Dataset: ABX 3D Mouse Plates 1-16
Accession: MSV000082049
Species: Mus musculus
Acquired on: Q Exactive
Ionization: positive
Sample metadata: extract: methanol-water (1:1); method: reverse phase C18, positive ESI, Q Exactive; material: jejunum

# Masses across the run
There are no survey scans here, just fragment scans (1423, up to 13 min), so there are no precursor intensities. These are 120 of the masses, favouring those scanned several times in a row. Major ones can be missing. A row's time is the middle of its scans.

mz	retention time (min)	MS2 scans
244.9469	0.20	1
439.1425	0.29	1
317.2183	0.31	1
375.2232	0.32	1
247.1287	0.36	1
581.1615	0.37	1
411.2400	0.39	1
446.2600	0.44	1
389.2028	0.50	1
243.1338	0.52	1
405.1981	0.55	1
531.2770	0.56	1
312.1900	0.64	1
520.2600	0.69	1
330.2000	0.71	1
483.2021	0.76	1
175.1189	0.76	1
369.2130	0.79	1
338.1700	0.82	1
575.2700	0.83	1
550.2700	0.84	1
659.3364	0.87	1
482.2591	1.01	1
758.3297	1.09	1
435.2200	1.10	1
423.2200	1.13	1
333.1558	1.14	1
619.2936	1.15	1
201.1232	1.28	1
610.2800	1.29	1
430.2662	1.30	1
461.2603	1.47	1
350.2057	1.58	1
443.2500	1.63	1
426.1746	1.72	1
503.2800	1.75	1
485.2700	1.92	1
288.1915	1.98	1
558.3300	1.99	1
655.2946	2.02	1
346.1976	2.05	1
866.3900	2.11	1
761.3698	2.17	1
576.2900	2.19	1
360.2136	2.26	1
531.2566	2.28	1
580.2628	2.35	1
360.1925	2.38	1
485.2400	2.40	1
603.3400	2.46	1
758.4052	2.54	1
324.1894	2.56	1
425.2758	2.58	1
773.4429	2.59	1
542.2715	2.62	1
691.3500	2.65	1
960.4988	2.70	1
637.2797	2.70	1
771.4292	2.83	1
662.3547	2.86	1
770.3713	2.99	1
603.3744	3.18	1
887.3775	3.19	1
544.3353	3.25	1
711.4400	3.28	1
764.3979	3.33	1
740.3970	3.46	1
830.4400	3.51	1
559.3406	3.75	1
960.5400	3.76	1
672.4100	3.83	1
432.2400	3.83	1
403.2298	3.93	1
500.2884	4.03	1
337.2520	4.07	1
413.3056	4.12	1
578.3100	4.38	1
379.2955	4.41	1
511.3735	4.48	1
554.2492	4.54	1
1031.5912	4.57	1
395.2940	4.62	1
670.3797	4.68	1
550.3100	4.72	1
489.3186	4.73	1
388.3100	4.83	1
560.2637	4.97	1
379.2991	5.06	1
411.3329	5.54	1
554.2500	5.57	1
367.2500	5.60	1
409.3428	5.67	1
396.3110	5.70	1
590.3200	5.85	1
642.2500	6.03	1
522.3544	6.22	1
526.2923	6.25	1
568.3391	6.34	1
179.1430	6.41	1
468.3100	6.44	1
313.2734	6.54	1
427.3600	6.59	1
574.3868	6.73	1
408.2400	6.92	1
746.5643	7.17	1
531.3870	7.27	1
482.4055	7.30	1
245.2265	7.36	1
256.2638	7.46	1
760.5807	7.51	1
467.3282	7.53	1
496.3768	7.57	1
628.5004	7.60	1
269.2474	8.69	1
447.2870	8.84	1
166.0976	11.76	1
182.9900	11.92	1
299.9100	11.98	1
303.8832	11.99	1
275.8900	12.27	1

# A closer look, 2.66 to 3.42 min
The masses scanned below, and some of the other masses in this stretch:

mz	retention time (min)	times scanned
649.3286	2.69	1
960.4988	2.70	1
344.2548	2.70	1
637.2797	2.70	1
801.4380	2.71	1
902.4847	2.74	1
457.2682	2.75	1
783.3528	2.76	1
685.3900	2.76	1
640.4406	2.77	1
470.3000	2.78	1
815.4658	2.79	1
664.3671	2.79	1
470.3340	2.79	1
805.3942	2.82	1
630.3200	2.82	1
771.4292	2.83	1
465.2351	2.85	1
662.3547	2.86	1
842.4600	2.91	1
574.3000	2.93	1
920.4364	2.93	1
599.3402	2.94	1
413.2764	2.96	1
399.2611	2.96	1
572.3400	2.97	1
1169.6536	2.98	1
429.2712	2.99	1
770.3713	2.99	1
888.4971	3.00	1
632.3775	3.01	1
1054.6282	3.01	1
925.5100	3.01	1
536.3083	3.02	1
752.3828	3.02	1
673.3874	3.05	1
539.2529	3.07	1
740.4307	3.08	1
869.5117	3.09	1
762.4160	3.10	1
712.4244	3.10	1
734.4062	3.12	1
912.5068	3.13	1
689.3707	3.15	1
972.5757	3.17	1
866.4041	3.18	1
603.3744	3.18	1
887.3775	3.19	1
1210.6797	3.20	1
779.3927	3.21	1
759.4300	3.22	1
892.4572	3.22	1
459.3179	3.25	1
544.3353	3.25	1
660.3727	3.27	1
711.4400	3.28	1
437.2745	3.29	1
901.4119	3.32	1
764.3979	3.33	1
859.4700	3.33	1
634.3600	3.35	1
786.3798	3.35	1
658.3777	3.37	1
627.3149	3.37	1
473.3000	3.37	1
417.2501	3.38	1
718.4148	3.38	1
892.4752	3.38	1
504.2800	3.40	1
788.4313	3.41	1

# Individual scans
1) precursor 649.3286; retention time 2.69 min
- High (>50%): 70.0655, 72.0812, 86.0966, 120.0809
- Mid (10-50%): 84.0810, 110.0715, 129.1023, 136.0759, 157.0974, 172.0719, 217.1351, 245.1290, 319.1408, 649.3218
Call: Ion C29H45N8O9+, likely [M+H]+ of C29H44N8O9; structure open.
Peak assignments: 245.1290 C14H17N2O2+ | 172.0719 C6H10N3O3+ | 157.0974 C7H13N2O2+ | 136.0759 C8H10NO+ | 120.0809 C8H10N+ | 110.0715 C5H8N3+ | 86.0966 C5H12N+ | 84.0810 C5H10N+ | 72.0812 C4H10N+ | 70.0655 C4H8N+

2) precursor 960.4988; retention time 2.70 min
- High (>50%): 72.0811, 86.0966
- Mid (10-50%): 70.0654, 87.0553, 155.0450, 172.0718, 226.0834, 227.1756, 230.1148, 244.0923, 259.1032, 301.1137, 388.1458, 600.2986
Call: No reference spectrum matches. Formula: undetermined. By mass alone: 172.0718 C6H10N3O3+, 155.0450 C6H7N2O3+, 87.0553 C3H7N2O+, 86.0966 C5H12N+, 72.0811 C4H10N+, 70.0654 C4H8N+.

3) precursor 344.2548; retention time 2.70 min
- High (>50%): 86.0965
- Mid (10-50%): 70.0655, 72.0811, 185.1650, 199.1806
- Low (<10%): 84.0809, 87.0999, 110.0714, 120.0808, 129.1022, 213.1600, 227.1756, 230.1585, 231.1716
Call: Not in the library, but it fragments like H-Leu-Ile-OH (CCC(C)C(NC(=O)C(N)CC(C)C)C(=O)O) offset by +99.0684 = +C5H9NO. Ion C17H34N3O4+, neutral C17H33N3O4. The link is tentative.
Peak assignments: 231.1716 C11H23N2O3+ | 199.1806 C11H23N2O+ | 185.1650 C10H21N2O+ | 120.0808 C8H10N+ | 86.0965 C5H12N+ | 84.0809 C5H10N+ | 72.0811 C4H10N+ | 70.0655 C4H8N+

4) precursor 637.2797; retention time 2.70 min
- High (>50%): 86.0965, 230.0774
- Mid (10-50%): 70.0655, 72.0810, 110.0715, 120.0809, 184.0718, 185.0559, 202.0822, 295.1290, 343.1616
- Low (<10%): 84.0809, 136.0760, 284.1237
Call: Ion C28H41N6O11+, likely [M+H]+ of C28H40N6O11; structure open.
Peak assignments: 295.1290 C14H19N2O5+ | 284.1237 C12H18N3O5+ | 230.0774 C8H12N3O5+ | 202.0822 C7H12N3O4+ | 185.0559 C7H9N2O4+ | 184.0718 C7H10N3O3+ | 136.0760 C8H10NO+ | 120.0809 C8H10N+ | 110.0715 C5H8N3+ | 86.0965 C5H12N+ | 84.0809 C5H10N+ | 72.0810 C4H10N+ | 70.0655 C4H8N+
Candidates for C28H40N6O11 [M+H]+, with the chance of each: 0.15 CCC(C)C(NC(=O)C(CC(=O)O)NC(=O)C(N)CC(N)=O)C(=O)NC(Cc1ccccc1)C(=O)NC(CCC(=O)O)C(=O)O (in silico) | 0.85 none of these

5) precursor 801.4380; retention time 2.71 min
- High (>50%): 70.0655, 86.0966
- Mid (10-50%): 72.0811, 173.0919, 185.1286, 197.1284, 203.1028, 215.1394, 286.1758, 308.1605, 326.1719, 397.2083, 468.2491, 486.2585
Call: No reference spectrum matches. Formula: undetermined. By mass alone: 173.0919 C7H13N2O3+, 86.0966 C5H12N+, 72.0811 C4H10N+, 70.0655 C4H8N+.

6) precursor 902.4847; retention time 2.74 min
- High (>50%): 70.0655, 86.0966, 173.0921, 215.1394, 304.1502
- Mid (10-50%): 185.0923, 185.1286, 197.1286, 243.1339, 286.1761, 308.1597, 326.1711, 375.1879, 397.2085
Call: Best ion formula, uncertain: C39H68N9O15+.
Peak assignments: 326.1711 C15H24N3O5+ | 304.1502 C12H22N3O6+ | 286.1761 C13H24N3O4+ | 243.1339 C11H19N2O4+ | 215.1394 C10H19N2O3+ | 197.1286 C10H17N2O2+ | 185.1286 C9H17N2O2+ | 185.0923 C8H13N2O3+ | 173.0921 C7H13N2O3+ | 86.0966 C5H12N+ | 70.0655 C4H8N+

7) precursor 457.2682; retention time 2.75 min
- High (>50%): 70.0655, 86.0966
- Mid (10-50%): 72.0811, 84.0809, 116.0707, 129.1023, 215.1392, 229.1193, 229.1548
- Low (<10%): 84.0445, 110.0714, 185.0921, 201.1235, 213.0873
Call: Ion C21H37N4O7+, likely [M+H]+ of C21H36N4O7; structure open.
Peak assignments: 229.1548 C11H21N2O3+ | 229.1193 C10H17N2O4+ | 215.1392 C10H19N2O3+ | 213.0873 C9H13N2O4+ | 201.1235 C9H17N2O3+ | 185.0921 C8H13N2O3+ | 116.0707 C5H10NO2+ | 110.0714 C5H8N3+ | 86.0966 C5H12N+ | 84.0809 C5H10N+ | 84.0445 C4H6NO+ | 72.0811 C4H10N+ | 70.0655 C4H8N+

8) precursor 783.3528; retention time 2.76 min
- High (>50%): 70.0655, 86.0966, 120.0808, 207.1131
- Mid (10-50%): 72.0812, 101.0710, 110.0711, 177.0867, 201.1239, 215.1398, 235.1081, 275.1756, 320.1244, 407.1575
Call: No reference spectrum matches. Formula: undetermined. By mass alone: 120.0808 C8H10N+, 110.0711 C5H8N3+, 101.0710 C4H9N2O+, 86.0966 C5H12N+, 72.0812 C4H10N+, 70.0655 C4H8N+.

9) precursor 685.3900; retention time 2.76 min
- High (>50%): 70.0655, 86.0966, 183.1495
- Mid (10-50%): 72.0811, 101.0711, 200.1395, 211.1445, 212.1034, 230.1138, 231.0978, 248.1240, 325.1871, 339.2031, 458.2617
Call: Best ion formula, uncertain: C30H53N8O10+.
Peak assignments: 458.2617 C20H36N5O7+ | 248.1240 C9H18N3O5+ | 231.0978 C9H15N2O5+ | 230.1138 C9H16N3O4+ | 212.1034 C9H14N3O3+ | 211.1445 C11H19N2O2+ | 200.1395 C9H18N3O2+ | 183.1495 C10H19N2O+ | 101.0711 C4H9N2O+ | 86.0966 C5H12N+ | 72.0811 C4H10N+ | 70.0655 C4H8N+

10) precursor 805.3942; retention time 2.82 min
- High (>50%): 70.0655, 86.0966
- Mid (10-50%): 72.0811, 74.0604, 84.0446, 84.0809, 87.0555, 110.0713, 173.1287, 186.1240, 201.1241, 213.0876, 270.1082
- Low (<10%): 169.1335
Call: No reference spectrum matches. Formula: undetermined. By mass alone: 173.1287 C8H17N2O2+, 110.0713 C5H8N3+, 87.0555 C3H7N2O+, 86.0966 C5H12N+, 84.0809 C5H10N+, 84.0446 C4H6NO+, 74.0604 C3H8NO+, 72.0811 C4H10N+, 70.0655 C4H8N+.

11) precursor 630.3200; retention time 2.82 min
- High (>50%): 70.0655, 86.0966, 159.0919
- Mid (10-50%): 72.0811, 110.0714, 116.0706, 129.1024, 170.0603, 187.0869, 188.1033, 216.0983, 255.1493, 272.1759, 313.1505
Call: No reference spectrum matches. Ranked ion formulas (unconfirmed): C24H48N5O14+, score 0.19. By mass alone: 159.0919 C10H11N2+, 116.0706 C5H10NO2+, 110.0714 C5H8N3+, 86.0966 C5H12N+, 72.0811 C4H10N+, 70.0655 C4H8N+.

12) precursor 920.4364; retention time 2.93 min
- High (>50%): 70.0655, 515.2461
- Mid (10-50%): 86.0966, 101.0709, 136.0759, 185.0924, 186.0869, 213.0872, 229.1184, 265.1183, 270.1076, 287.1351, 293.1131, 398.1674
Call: Ion C41H62N9O15+, likely [M+H]+ of C41H61N9O15; structure open.
Peak assignments: 293.1131 C14H17N2O5+ | 265.1183 C13H17N2O4+ | 229.1184 C10H17N2O4+ | 213.0872 C9H13N2O4+ | 186.0869 C7H12N3O3+ | 185.0924 C8H13N2O3+ | 136.0759 C8H10NO+ | 101.0709 C4H9N2O+ | 86.0966 C5H12N+ | 70.0655 C4H8N+

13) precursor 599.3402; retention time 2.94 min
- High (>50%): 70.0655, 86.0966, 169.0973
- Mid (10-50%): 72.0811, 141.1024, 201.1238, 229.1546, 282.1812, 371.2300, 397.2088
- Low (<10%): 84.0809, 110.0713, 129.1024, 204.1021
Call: Ion C27H47N6O9+, likely [M+H]+ of C27H46N6O9; structure open.
Peak assignments: 397.2088 C18H29N4O6+ | 371.2300 C17H31N4O5+ | 282.1812 C14H24N3O3+ | 229.1546 C11H21N2O3+ | 204.1021 C12H14NO2+ | 201.1238 C9H17N2O3+ | 169.0973 C8H13N2O2+ | 141.1024 C7H13N2O+ | 110.0713 C5H8N3+ | 86.0966 C5H12N+ | 84.0809 C5H10N+ | 72.0811 C4H10N+ | 70.0655 C4H8N+

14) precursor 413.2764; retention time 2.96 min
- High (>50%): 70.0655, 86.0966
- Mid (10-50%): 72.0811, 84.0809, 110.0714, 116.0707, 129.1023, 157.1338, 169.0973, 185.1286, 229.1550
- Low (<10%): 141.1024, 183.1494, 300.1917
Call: Ion C20H37N4O5+, likely [M+H]+ of C20H36N4O5; structure open.
Peak assignments: 300.1917 C14H26N3O4+ | 229.1550 C11H21N2O3+ | 185.1286 C9H17N2O2+ | 183.1494 C10H19N2O+ | 169.0973 C8H13N2O2+ | 157.1338 C8H17N2O+ | 141.1024 C7H13N2O+ | 116.0707 C5H10NO2+ | 110.0714 C5H8N3+ | 86.0966 C5H12N+ | 84.0809 C5H10N+ | 72.0811 C4H10N+ | 70.0655 C4H8N+

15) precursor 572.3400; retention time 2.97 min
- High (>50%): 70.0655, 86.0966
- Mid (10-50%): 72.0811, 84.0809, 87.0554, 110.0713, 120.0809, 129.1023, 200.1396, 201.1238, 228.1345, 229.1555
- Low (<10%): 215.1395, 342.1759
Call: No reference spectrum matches. Formula: undetermined. By mass alone: 120.0809 C8H10N+, 110.0713 C5H8N3+, 87.0554 C3H7N2O+, 86.0966 C5H12N+, 84.0809 C5H10N+, 72.0811 C4H10N+, 70.0655 C4H8N+.

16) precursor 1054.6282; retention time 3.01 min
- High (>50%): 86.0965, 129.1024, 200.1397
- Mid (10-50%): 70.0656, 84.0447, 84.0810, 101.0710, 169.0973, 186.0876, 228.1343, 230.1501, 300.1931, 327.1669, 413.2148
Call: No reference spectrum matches. Formula: undetermined. By mass alone: 169.0973 C8H13N2O2+, 101.0710 C4H9N2O+, 86.0965 C5H12N+, 84.0810 C5H10N+, 84.0447 C4H6NO+, 70.0656 C4H8N+.

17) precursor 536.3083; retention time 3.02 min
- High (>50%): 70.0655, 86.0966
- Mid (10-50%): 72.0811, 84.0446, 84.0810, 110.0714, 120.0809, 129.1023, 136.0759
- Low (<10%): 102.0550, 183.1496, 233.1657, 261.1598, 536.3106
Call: Best ion formula, uncertain: C26H42N5O7+. A better scan would help confirm this.
Peak assignments: 536.3106 precursor | 261.1598 C15H21N2O2+ | 233.1657 C14H21N2O+ | 183.1496 C10H19N2O+ | 136.0759 C8H10NO+ | 120.0809 C8H10N+ | 110.0714 C5H8N3+ | 102.0550 C4H8NO2+ | 86.0966 C5H12N+ | 84.0810 C5H10N+ | 84.0446 C4H6NO+ | 72.0811 C4H10N+ | 70.0655 C4H8N+

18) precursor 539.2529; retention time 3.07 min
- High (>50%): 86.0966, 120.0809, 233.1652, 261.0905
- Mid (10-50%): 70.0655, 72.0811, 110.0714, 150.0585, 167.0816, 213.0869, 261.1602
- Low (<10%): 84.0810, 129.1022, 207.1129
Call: Ion C25H39N4O7S+, likely [M+H]+ of C25H38N4O7S; structure open. Likely class: Polypeptides.
Peak assignments: 261.1602 C15H21N2O2+ | 233.1652 C14H21N2O+ | 213.0869 C9H13N2O4+ | 207.1129 C11H15N2O2+ | 167.0816 C8H11N2O2+ | 150.0585 C5H12NO2S+ | 120.0809 C8H10N+ | 110.0714 C5H8N3+ | 86.0966 C5H12N+ | 84.0810 C5H10N+ | 72.0811 C4H10N+ | 70.0655 C4H8N+
Candidates for C25H38N4O7S [M+H]+, with the chance of each: 0.13 CSCCC(NC(=O)C(CCC(=O)O)NC(=O)C(CC(C)C)NC(=O)C(N)Cc1ccccc1)C(=O)O (in silico) | 0.06 CCC(C)C(NC(=O)C(N)Cc1ccccc1)C(=O)NC(CCC(=O)O)C(=O)NC(CCSC)C(=O)O (in silico) | 0.81 none of these

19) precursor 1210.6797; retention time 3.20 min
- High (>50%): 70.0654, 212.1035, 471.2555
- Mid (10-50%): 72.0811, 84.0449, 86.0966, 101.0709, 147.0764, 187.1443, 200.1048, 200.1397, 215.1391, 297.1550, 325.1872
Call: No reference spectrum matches. Formula: undetermined. By mass alone: 147.0764 C5H11N2O3+, 101.0709 C4H9N2O+, 86.0966 C5H12N+, 84.0449 C4H6NO+, 72.0811 C4H10N+, 70.0654 C4H8N+.

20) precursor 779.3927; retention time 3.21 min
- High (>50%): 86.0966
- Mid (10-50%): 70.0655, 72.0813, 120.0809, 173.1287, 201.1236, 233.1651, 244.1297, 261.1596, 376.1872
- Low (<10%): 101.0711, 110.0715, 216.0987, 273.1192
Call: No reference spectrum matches. Formula: undetermined. By mass alone: 173.1287 C8H17N2O2+, 120.0809 C8H10N+, 110.0715 C5H8N3+, 101.0711 C4H9N2O+, 86.0966 C5H12N+, 72.0813 C4H10N+, 70.0655 C4H8N+.

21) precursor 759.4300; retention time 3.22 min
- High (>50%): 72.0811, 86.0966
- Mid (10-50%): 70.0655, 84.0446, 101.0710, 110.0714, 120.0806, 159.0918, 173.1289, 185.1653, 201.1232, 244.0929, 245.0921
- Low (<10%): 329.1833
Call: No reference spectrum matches. Formula: undetermined. By mass alone: 173.1289 C8H17N2O2+, 159.0918 C10H11N2+, 120.0806 C8H10N+, 110.0714 C5H8N3+, 101.0710 C4H9N2O+, 86.0966 C5H12N+, 84.0446 C4H6NO+, 72.0811 C4H10N+, 70.0655 C4H8N+.

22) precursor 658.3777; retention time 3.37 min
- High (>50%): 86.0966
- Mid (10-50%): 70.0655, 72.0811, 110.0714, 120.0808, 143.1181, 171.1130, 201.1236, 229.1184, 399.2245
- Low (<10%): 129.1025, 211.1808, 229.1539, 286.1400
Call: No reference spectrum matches. Formula: undetermined. By mass alone: 171.1130 C8H15N2O2+, 143.1181 C7H15N2O+, 120.0808 C8H10N+, 110.0714 C5H8N3+, 86.0966 C5H12N+, 72.0811 C4H10N+, 70.0655 C4H8N+.

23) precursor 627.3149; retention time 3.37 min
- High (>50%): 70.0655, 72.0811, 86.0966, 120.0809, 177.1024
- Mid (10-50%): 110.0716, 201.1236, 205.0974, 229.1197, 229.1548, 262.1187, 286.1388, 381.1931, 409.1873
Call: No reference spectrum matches. Formula: undetermined. By mass alone: 120.0809 C8H10N+, 110.0716 C5H8N3+, 86.0966 C5H12N+, 72.0811 C4H10N+, 70.0655 C4H8N+.

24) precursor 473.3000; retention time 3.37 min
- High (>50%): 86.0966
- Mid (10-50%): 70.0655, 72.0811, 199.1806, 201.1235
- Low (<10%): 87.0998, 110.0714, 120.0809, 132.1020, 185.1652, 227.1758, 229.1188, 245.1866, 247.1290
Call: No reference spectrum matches. Formula: undetermined. By mass alone: 120.0809 C8H10N+, 110.0714 C5H8N3+, 86.0966 C5H12N+, 72.0811 C4H10N+, 70.0655 C4H8N+.

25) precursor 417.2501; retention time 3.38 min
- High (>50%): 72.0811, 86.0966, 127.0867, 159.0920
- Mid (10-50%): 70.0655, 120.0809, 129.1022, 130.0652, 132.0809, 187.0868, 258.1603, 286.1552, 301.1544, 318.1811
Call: [M+H]+ of C22H32N4O4; a weak lead is CC(C)CC(NC(=O)C(N)C(C)C)C(=O)NC(Cc1c[nH]c2ccccc12)C(=O)O or something close to it.
Peak assignments: 318.1811 C17H24N3O3+ (loss of C5H9NO) | 301.1544 C17H21N2O3+ | 286.1552 C16H20N3O2+ | 258.1603 C15H20N3O+ | 187.0868 C11H11N2O+ | 159.0920 C10H11N2+ | 132.0809 C9H10N+ | 130.0652 C9H8N+ | 127.0867 C6H11N2O+ | 120.0809 C8H10N+ | 86.0966 C5H12N+ | 72.0811 C4H10N+ | 70.0655 C4H8N+
Candidates for C22H32N4O4 [M+H]+, with the chance of each: 0.14 CC(C)CC(NC(=O)C(N)C(C)C)C(=O)NC(Cc1c[nH]c2ccccc12)C(=O)O | 0.05 CCC(C)C(NC(=O)C(N)C(C)C)C(=O)NC(Cc1c[nH]c2ccccc12)C(=O)O | 0.81 none of these

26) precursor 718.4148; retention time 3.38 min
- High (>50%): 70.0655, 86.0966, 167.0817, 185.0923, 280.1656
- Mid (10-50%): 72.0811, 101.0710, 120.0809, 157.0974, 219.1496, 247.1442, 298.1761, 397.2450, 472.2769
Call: Ion C35H56N7O9+, likely [M+H]+ of C35H55N7O9; structure open.
Peak assignments: 472.2769 C21H38N5O7+ | 298.1761 C14H24N3O4+ | 280.1656 C14H22N3O3+ | 247.1442 C14H19N2O2+ | 219.1496 C13H19N2O+ | 185.0923 C8H13N2O3+ | 167.0817 C8H11N2O2+ | 157.0974 C7H13N2O2+ | 120.0809 C8H10N+ | 101.0710 C4H9N2O+ | 86.0966 C5H12N+ | 72.0811 C4H10N+ | 70.0655 C4H8N+

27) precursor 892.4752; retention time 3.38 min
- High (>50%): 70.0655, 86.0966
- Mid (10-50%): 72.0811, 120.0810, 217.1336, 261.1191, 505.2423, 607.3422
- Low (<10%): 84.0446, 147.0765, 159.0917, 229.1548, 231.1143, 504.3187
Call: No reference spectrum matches. Formula: undetermined. By mass alone: 159.0917 C10H11N2+, 147.0765 C5H11N2O3+, 120.0810 C8H10N+, 86.0966 C5H12N+, 84.0446 C4H6NO+, 72.0811 C4H10N+, 70.0655 C4H8N+.

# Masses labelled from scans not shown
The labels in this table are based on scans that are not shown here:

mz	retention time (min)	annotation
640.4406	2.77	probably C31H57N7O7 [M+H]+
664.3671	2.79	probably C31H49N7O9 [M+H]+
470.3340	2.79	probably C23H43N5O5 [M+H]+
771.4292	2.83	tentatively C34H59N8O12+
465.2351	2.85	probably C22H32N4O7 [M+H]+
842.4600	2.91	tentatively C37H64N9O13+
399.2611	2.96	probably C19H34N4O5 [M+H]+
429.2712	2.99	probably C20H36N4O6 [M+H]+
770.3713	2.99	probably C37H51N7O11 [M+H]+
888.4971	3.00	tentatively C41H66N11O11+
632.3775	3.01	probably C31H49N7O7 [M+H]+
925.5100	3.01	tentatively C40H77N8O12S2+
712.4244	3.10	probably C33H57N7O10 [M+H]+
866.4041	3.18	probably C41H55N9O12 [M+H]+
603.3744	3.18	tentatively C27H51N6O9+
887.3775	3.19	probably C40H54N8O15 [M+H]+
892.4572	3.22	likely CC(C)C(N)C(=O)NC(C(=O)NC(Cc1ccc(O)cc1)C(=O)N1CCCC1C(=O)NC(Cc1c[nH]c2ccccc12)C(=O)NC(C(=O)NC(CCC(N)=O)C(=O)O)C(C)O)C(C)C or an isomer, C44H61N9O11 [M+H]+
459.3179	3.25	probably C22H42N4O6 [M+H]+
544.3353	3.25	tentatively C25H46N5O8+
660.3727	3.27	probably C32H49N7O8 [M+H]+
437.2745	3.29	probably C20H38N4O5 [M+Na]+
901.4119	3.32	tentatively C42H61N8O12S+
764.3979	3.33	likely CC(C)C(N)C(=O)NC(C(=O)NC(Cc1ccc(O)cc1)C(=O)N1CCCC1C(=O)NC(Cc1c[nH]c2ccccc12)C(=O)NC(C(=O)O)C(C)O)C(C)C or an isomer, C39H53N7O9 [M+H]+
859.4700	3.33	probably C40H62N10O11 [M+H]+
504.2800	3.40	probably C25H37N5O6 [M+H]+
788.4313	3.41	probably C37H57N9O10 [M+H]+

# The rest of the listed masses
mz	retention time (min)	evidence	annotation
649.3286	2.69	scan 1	probably C29H44N8O9 [M+H]+
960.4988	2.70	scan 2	unassigned
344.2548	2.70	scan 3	C17H34N3O4+
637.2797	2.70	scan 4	probably C28H40N6O11 [M+H]+
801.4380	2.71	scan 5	unassigned
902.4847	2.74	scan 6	tentatively C39H68N9O15+
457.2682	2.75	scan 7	probably C21H36N4O7 [M+H]+
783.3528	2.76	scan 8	unassigned
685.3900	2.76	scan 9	tentatively C30H53N8O10+
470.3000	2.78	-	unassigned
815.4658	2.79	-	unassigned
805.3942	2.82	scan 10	unassigned
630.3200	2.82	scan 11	unassigned
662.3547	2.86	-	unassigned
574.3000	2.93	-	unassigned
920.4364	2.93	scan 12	probably C41H61N9O15 [M+H]+
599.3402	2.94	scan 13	probably C27H46N6O9 [M+H]+
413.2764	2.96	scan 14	probably C20H36N4O5 [M+H]+
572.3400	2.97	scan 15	unassigned
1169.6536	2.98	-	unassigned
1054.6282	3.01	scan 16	unassigned
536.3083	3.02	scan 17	tentatively C26H42N5O7+
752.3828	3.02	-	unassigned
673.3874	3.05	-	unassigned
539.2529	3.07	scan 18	probably C25H38N4O7S [M+H]+
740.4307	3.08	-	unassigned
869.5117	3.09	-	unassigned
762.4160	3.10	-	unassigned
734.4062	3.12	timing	probably [M+Na]+ of the molecule that gives 712.4244 (C33H57N7O10)
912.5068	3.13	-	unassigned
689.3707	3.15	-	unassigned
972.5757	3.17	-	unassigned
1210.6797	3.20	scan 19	unassigned
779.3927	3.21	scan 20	unassigned
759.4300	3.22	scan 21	unassigned
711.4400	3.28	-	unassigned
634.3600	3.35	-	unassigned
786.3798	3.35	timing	probably [M+Na]+ of the molecule that gives 764.3979 (C39H53N7O9)
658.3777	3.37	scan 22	unassigned
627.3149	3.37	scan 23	unassigned
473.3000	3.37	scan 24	unassigned
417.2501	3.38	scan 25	tentatively CC(C)CC(NC(=O)C(N)C(C)C)C(=O)NC(Cc1c[nH]c2ccccc12)C(=O)O or an isomer, C22H32N4O4 [M+H]+
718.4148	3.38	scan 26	probably C35H55N7O9 [M+H]+
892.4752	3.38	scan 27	unassigned

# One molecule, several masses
- At 3.10 min, 2 masses probably come from one molecule, C33H57N7O10: 712.4244 [M+H]+ and 734.4062 [M+Na]+.
- At 3.33 min, 2 masses probably come from one molecule, likely CC(C)C(N)C(=O)NC(C(=O)NC(Cc1ccc(O)cc1)C(=O)N1CCCC1C(=O)NC(Cc1c[nH]c2ccccc12)C(=O)NC(C(=O)O)C(C)O)C(C)C or an isomer (C39H53N7O9): 764.3979 [M+H]+ and 786.3798 [M+Na]+.